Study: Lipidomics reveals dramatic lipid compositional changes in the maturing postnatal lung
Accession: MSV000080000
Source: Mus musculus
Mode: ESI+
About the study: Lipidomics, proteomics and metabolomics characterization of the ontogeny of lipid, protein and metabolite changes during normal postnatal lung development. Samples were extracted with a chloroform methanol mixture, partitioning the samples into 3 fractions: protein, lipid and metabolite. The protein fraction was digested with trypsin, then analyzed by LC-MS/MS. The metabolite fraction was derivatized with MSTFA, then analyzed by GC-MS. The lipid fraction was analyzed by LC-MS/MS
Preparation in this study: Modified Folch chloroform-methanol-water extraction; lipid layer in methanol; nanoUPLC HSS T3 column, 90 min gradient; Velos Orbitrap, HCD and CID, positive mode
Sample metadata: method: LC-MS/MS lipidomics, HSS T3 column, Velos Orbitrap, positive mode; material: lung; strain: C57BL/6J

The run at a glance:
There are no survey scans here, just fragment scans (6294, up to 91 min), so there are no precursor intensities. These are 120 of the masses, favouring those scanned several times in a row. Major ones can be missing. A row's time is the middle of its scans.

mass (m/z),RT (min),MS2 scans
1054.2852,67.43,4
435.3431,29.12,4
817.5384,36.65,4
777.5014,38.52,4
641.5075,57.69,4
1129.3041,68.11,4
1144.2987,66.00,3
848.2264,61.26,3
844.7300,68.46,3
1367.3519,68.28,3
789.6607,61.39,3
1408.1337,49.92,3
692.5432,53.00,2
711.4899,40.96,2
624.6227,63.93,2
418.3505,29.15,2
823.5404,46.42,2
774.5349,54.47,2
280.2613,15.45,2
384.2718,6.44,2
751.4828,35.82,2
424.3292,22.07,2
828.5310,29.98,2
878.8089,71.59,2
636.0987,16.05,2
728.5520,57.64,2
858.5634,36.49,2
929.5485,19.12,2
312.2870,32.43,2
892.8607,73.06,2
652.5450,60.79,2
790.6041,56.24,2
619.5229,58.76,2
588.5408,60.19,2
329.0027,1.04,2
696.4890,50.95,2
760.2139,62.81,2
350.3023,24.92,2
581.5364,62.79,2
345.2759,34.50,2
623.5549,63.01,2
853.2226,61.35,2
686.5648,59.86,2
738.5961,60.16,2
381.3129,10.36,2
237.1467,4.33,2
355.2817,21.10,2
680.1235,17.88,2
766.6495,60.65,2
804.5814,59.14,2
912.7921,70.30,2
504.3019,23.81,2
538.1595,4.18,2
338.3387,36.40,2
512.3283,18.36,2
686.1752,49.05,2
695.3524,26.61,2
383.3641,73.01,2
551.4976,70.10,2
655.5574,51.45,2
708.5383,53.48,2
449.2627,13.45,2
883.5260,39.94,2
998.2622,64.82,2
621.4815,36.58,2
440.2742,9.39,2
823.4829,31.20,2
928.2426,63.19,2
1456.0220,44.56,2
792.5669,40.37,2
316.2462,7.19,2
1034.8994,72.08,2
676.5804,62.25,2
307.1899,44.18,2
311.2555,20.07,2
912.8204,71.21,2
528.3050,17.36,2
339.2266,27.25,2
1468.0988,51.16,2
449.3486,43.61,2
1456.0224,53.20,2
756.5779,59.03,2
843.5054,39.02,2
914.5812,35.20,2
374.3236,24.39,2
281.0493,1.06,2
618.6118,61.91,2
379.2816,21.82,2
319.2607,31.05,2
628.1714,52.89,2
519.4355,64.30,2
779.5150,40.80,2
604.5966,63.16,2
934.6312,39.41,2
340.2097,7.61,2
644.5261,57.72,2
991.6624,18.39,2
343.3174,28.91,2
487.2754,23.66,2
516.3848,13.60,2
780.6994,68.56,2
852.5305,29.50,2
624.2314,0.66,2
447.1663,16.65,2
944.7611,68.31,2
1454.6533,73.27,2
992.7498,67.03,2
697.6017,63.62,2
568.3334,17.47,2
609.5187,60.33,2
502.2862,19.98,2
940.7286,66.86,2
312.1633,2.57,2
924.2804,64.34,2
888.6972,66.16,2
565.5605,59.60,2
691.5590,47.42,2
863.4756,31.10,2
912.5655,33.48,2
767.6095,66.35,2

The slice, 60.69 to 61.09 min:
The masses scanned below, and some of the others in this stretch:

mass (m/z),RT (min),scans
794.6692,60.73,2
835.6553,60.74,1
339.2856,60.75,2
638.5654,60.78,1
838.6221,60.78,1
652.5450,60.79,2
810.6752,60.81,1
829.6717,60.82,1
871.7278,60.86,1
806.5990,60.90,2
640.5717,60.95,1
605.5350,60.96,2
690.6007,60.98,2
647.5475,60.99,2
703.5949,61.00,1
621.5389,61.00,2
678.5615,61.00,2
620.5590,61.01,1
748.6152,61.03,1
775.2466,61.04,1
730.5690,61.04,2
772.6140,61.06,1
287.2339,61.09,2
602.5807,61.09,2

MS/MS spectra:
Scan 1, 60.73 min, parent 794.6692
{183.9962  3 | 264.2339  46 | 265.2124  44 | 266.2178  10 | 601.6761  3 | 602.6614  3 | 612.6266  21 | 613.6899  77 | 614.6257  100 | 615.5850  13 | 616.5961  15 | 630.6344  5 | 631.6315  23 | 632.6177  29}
Best ion formula, uncertain: C48H90NO7+. The selected precursor is its M+2 isotope peak.

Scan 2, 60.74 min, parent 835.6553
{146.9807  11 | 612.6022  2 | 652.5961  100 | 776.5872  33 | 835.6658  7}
Lipid SM 42:2;O2 (C47H93N2O6P, [M+Na]+); chains and positions are not fixed. (p = 0.95).
Peak assignments:
m/z 146.9807 C2H5NaO4P+
m/z 776.5872 C44H84NNaO6P+ loss of C3H9N
m/z 835.6658 C47H93N2NaO6P+ precursor

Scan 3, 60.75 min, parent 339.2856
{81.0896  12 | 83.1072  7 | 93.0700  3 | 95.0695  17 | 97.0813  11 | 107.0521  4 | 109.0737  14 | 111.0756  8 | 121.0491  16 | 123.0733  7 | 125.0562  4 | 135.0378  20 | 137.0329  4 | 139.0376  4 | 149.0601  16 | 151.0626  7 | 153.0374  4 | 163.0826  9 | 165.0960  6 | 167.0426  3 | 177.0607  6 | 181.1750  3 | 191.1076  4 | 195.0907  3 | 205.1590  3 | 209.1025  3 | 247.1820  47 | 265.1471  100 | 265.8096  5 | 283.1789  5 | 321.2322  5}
Ion formula C21H39O3+; adduct and structure open. This scan alone may not settle the call. Some main peaks are unassigned, so the spectrum may be mixed.

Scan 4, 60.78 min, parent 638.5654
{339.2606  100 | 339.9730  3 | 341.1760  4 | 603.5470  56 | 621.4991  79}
Likely inorganic or metal-containing ion. (p = 0.80)

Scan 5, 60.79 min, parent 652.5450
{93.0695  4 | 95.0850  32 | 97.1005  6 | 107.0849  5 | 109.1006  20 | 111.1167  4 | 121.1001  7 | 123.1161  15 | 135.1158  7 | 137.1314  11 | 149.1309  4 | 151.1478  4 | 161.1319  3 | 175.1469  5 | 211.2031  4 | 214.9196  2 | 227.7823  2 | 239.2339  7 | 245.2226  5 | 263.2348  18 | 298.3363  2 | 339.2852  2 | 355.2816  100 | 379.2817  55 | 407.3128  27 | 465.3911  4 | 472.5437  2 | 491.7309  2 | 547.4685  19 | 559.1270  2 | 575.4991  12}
Lipid: TG 36:2 (C39H70O6, [M+NH4]+). Only the total of carbons and double bonds is known.
Peak assignments:
m/z 93.0695 C7H9+
m/z 95.0850 C7H11+
m/z 97.1005 C7H13+
m/z 107.0849 C8H11+
m/z 109.1006 C8H13+
m/z 121.1001 C9H13+
m/z 123.1161 C9H15+
m/z 135.1158 C10H15+
m/z 137.1314 C10H17+
m/z 175.1469 C13H19+
m/z 263.2348 C18H31O+
m/z 355.2816 C21H39O4+
m/z 379.2817 C23H39O4+
m/z 407.3128 C25H43O4+
m/z 465.3911 C29H53O4+ loss of C10H21NO2
m/z 547.4685 C35H63O4+ loss of C4H11NO2
m/z 575.4991 C37H67O4+ loss of C2H7NO2

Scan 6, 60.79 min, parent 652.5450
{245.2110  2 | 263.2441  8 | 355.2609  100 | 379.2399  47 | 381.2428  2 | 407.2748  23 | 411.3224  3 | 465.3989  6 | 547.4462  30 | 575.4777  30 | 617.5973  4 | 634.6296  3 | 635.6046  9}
Ion formula C39H74NO6+; adduct and structure open. This scan alone may not settle the call.

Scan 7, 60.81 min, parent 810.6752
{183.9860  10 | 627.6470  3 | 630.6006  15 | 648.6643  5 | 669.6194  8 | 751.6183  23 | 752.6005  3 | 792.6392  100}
A weak lead: HexCer 42:1;O3, C48H93NO9, [M+H-H2O]+. (p = 0.61).
Peak assignments:
m/z 630.6006 C38H80NO5+ loss of C10H12O3
m/z 792.6392 C48H88O8+•

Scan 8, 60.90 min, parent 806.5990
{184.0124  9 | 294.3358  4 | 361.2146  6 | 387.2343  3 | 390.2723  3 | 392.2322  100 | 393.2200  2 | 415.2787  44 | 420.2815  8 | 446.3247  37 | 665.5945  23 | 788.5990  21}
Best ion formula, uncertain: C47H85NO7P+. This scan alone may not settle the call. (p = 0.75).
Peak assignments:
m/z 361.2146 C25H29O2+
m/z 392.2322 C22H35NO3P+
m/z 415.2787 C19H44O7P+
m/z 446.3247 C27H44NO4+
m/z 665.5945 C42H82O3P+ loss of C5H3NO4

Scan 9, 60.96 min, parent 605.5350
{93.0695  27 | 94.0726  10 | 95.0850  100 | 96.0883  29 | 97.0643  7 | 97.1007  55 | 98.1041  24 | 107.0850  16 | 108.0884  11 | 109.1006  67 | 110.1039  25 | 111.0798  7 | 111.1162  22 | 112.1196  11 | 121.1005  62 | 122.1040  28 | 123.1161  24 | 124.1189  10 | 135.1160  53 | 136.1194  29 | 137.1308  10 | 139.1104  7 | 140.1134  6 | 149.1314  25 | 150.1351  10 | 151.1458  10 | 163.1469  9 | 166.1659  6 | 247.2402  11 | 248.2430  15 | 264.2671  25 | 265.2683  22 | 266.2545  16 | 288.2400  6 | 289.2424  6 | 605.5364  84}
Candidate ion formulas, none certain: C41H69N2O+, score 0.30. Fragments with one fitting formula: 163.1469 C12H19+, 149.1314 C11H17+, 135.1160 C10H15+, 123.1161 C9H15+, 121.1005 C9H13+, 111.1162 C8H15+, 111.0798 C7H11O+, 109.1006 C8H13+, 107.0850 C8H11+, 97.1007 C7H13+, 97.0643 C6H9O+, 95.0850 C7H11+, 93.0695 C7H9+.

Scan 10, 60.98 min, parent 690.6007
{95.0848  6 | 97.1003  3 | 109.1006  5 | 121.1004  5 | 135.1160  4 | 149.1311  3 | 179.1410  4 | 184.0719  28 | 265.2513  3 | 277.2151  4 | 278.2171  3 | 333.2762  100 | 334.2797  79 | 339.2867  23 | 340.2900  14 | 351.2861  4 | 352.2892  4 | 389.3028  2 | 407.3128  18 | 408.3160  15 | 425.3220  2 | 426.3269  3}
Best ion formula, uncertain: C43H80NO5+.
Peak assignments:
m/z 95.0848 C7H11+
m/z 109.1006 C8H13+
m/z 121.1004 C9H13+
m/z 135.1160 C10H15+
m/z 277.2151 C18H29O2+
m/z 333.2762 C22H37O2+
m/z 339.2867 C21H39O3+
m/z 407.3128 C25H43O4+

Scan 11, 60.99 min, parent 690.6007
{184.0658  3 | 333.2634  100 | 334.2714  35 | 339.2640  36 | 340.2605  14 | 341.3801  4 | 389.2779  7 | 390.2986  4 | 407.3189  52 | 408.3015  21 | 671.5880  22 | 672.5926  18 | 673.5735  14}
Ion formula C43H80NO5+; adduct and structure open. (p = 0.92). Likely class: Glycerolipids. This scan alone may not settle the call.
Peak assignments:
m/z 333.2634 C21H35NO2+•
m/z 334.2714 C21H36NO2+
m/z 340.2605 C23H34NO+
m/z 390.2986 C24H40NO3+
m/z 673.5735 C43H77O5+ loss of NH3

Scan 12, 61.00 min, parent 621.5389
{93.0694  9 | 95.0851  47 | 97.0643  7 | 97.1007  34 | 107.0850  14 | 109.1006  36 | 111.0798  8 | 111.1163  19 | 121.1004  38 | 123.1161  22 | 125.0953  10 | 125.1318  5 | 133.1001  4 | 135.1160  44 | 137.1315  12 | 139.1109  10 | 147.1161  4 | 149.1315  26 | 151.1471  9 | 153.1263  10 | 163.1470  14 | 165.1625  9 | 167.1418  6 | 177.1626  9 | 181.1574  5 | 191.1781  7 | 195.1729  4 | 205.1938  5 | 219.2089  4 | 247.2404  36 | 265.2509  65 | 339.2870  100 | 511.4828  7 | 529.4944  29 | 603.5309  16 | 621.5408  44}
Best ion formula, uncertain: C39H73O5+.
Peak assignments:
m/z 93.0694 C7H9+
m/z 95.0851 C7H11+
m/z 97.0643 C6H9O+
m/z 97.1007 C7H13+
m/z 107.0850 C8H11+
m/z 109.1006 C8H13+
m/z 111.0798 C7H11O+
m/z 111.1163 C8H15+
m/z 121.1004 C9H13+
m/z 123.1161 C9H15+
m/z 125.0953 C8H13O+
m/z 125.1318 C9H17+
m/z 133.1001 C10H13+
m/z 135.1160 C10H15+
m/z 137.1315 C10H17+
m/z 139.1109 C9H15O+
m/z 147.1161 C11H15+
m/z 149.1315 C11H17+
m/z 151.1471 C11H19+
m/z 153.1263 C10H17O+
m/z 163.1470 C12H19+
m/z 165.1625 C12H21+
m/z 167.1418 C11H19O+
m/z 177.1626 C13H21+
m/z 181.1574 C12H21O+
m/z 191.1781 C14H23+
m/z 205.1938 C15H25+
m/z 219.2089 C16H27+
m/z 247.2404 C18H31+
m/z 265.2509 C18H33O+
m/z 339.2870 C21H39O3+
m/z 511.4828 C36H63O+
m/z 529.4944 C36H65O2+ loss of C3H8O3
m/z 603.5309 C39H71O4+ loss of H2O
m/z 621.5408 C39H73O5+ precursor

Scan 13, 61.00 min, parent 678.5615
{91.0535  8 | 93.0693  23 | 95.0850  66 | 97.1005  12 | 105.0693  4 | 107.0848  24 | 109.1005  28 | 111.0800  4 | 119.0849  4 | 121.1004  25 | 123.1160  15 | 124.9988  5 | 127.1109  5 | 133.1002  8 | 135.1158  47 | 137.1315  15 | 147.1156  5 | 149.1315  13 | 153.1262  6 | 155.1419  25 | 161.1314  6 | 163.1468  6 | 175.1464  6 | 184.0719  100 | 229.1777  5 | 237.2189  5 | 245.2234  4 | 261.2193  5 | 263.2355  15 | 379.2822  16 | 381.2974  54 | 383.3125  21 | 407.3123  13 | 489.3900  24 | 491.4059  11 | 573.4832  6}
triacylglycerol; TG 38:3; C41H72O6; [M+NH4]+.
Peak assignments:
m/z 91.0535 C7H7+
m/z 93.0693 C7H9+
m/z 95.0850 C7H11+
m/z 97.1005 C7H13+
m/z 105.0693 C8H9+
m/z 107.0848 C8H11+
m/z 109.1005 C8H13+
m/z 119.0849 C9H11+
m/z 121.1004 C9H13+
m/z 123.1160 C9H15+
m/z 127.1109 C8H15O+
m/z 133.1002 C10H13+
m/z 135.1158 C10H15+
m/z 137.1315 C10H17+
m/z 147.1156 C11H15+
m/z 149.1315 C11H17+
m/z 153.1262 C10H17O+
m/z 155.1419 C10H19O+
m/z 161.1314 C12H17+
m/z 163.1468 C12H19+
m/z 175.1464 C13H19+
m/z 229.1777 C13H25O3+
m/z 237.2189 C16H29O+
m/z 261.2193 C18H29O+
m/z 263.2355 C18H31O+
m/z 379.2822 C23H39O4+
m/z 381.2974 C23H41O4+
m/z 383.3125 C23H43O4+
m/z 407.3123 C25H43O4+
m/z 489.3900 C31H53O4+ loss of C10H23NO2
m/z 491.4059 C31H55O4+ loss of C10H21NO2
m/z 573.4832 C37H65O4+ loss of C4H11NO2

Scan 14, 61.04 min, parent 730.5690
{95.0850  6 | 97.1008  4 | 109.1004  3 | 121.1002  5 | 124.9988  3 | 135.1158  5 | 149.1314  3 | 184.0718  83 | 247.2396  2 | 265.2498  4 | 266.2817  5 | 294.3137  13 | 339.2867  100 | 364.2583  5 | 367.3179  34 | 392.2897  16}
Ion formula C41H81NO7P+; adduct and structure open. (p = 0.99). Likely class: Glycerophospholipids.
Peak assignments:
m/z 95.0850 C7H11+
m/z 121.1002 C9H13+
m/z 135.1158 C10H15+
m/z 184.0718 C5H15NO4P+
m/z 266.2817 C18H36N+
m/z 294.3137 C20H40N+
m/z 339.2867 C21H39O3+
m/z 364.2583 C18H39NO4P+
m/z 367.3179 C23H43O3+
m/z 392.2897 C20H43NO4P+

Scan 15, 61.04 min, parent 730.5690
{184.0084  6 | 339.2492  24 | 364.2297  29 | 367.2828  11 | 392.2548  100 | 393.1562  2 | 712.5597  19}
Ion formula C41H81NO7P+; adduct and structure open. This scan alone may not settle the call.

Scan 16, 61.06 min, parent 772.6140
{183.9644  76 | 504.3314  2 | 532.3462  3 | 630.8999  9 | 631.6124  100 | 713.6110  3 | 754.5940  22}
A weak lead: PC 36:0, C44H88NO8P, [M+H-H2O]+. (p = 0.53).
Peak assignments:
m/z 631.6124 C39H84O3P+ loss of C5H3NO4

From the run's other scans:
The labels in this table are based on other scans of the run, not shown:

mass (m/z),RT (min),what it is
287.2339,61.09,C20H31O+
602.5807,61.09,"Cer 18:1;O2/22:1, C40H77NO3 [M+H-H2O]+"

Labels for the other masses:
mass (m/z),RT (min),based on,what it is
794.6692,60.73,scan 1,perhaps an isotope peak of C48H90NO7+
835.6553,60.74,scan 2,"SM 42:2;O2, C47H93N2O6P [M+Na]+"
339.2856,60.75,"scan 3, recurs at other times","probably C21H39O3+ (the spectrum may be mixed) (perhaps background, or a peak's tail)"
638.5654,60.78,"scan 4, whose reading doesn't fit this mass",unknown
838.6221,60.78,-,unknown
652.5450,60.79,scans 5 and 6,"TG 36:2, C39H70O6 [M+NH4]+"
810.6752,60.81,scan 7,"tentatively HexCer 42:1;O3, C48H93NO9 [M+H-H2O]+"
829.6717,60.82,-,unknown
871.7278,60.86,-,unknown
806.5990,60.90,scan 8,tentatively C47H85NO7P+
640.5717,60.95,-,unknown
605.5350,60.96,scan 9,unknown
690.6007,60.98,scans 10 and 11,tentatively C43H80NO5+
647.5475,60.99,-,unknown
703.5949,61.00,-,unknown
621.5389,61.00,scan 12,tentatively C39H73O5+
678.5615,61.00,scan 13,"TG 38:3, C41H72O6 [M+NH4]+"
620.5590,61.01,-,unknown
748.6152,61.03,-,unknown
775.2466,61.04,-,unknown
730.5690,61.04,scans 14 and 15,C41H81NO7P+
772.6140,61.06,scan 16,"tentatively PC 36:0, C44H88NO8P [M+H-H2O]+"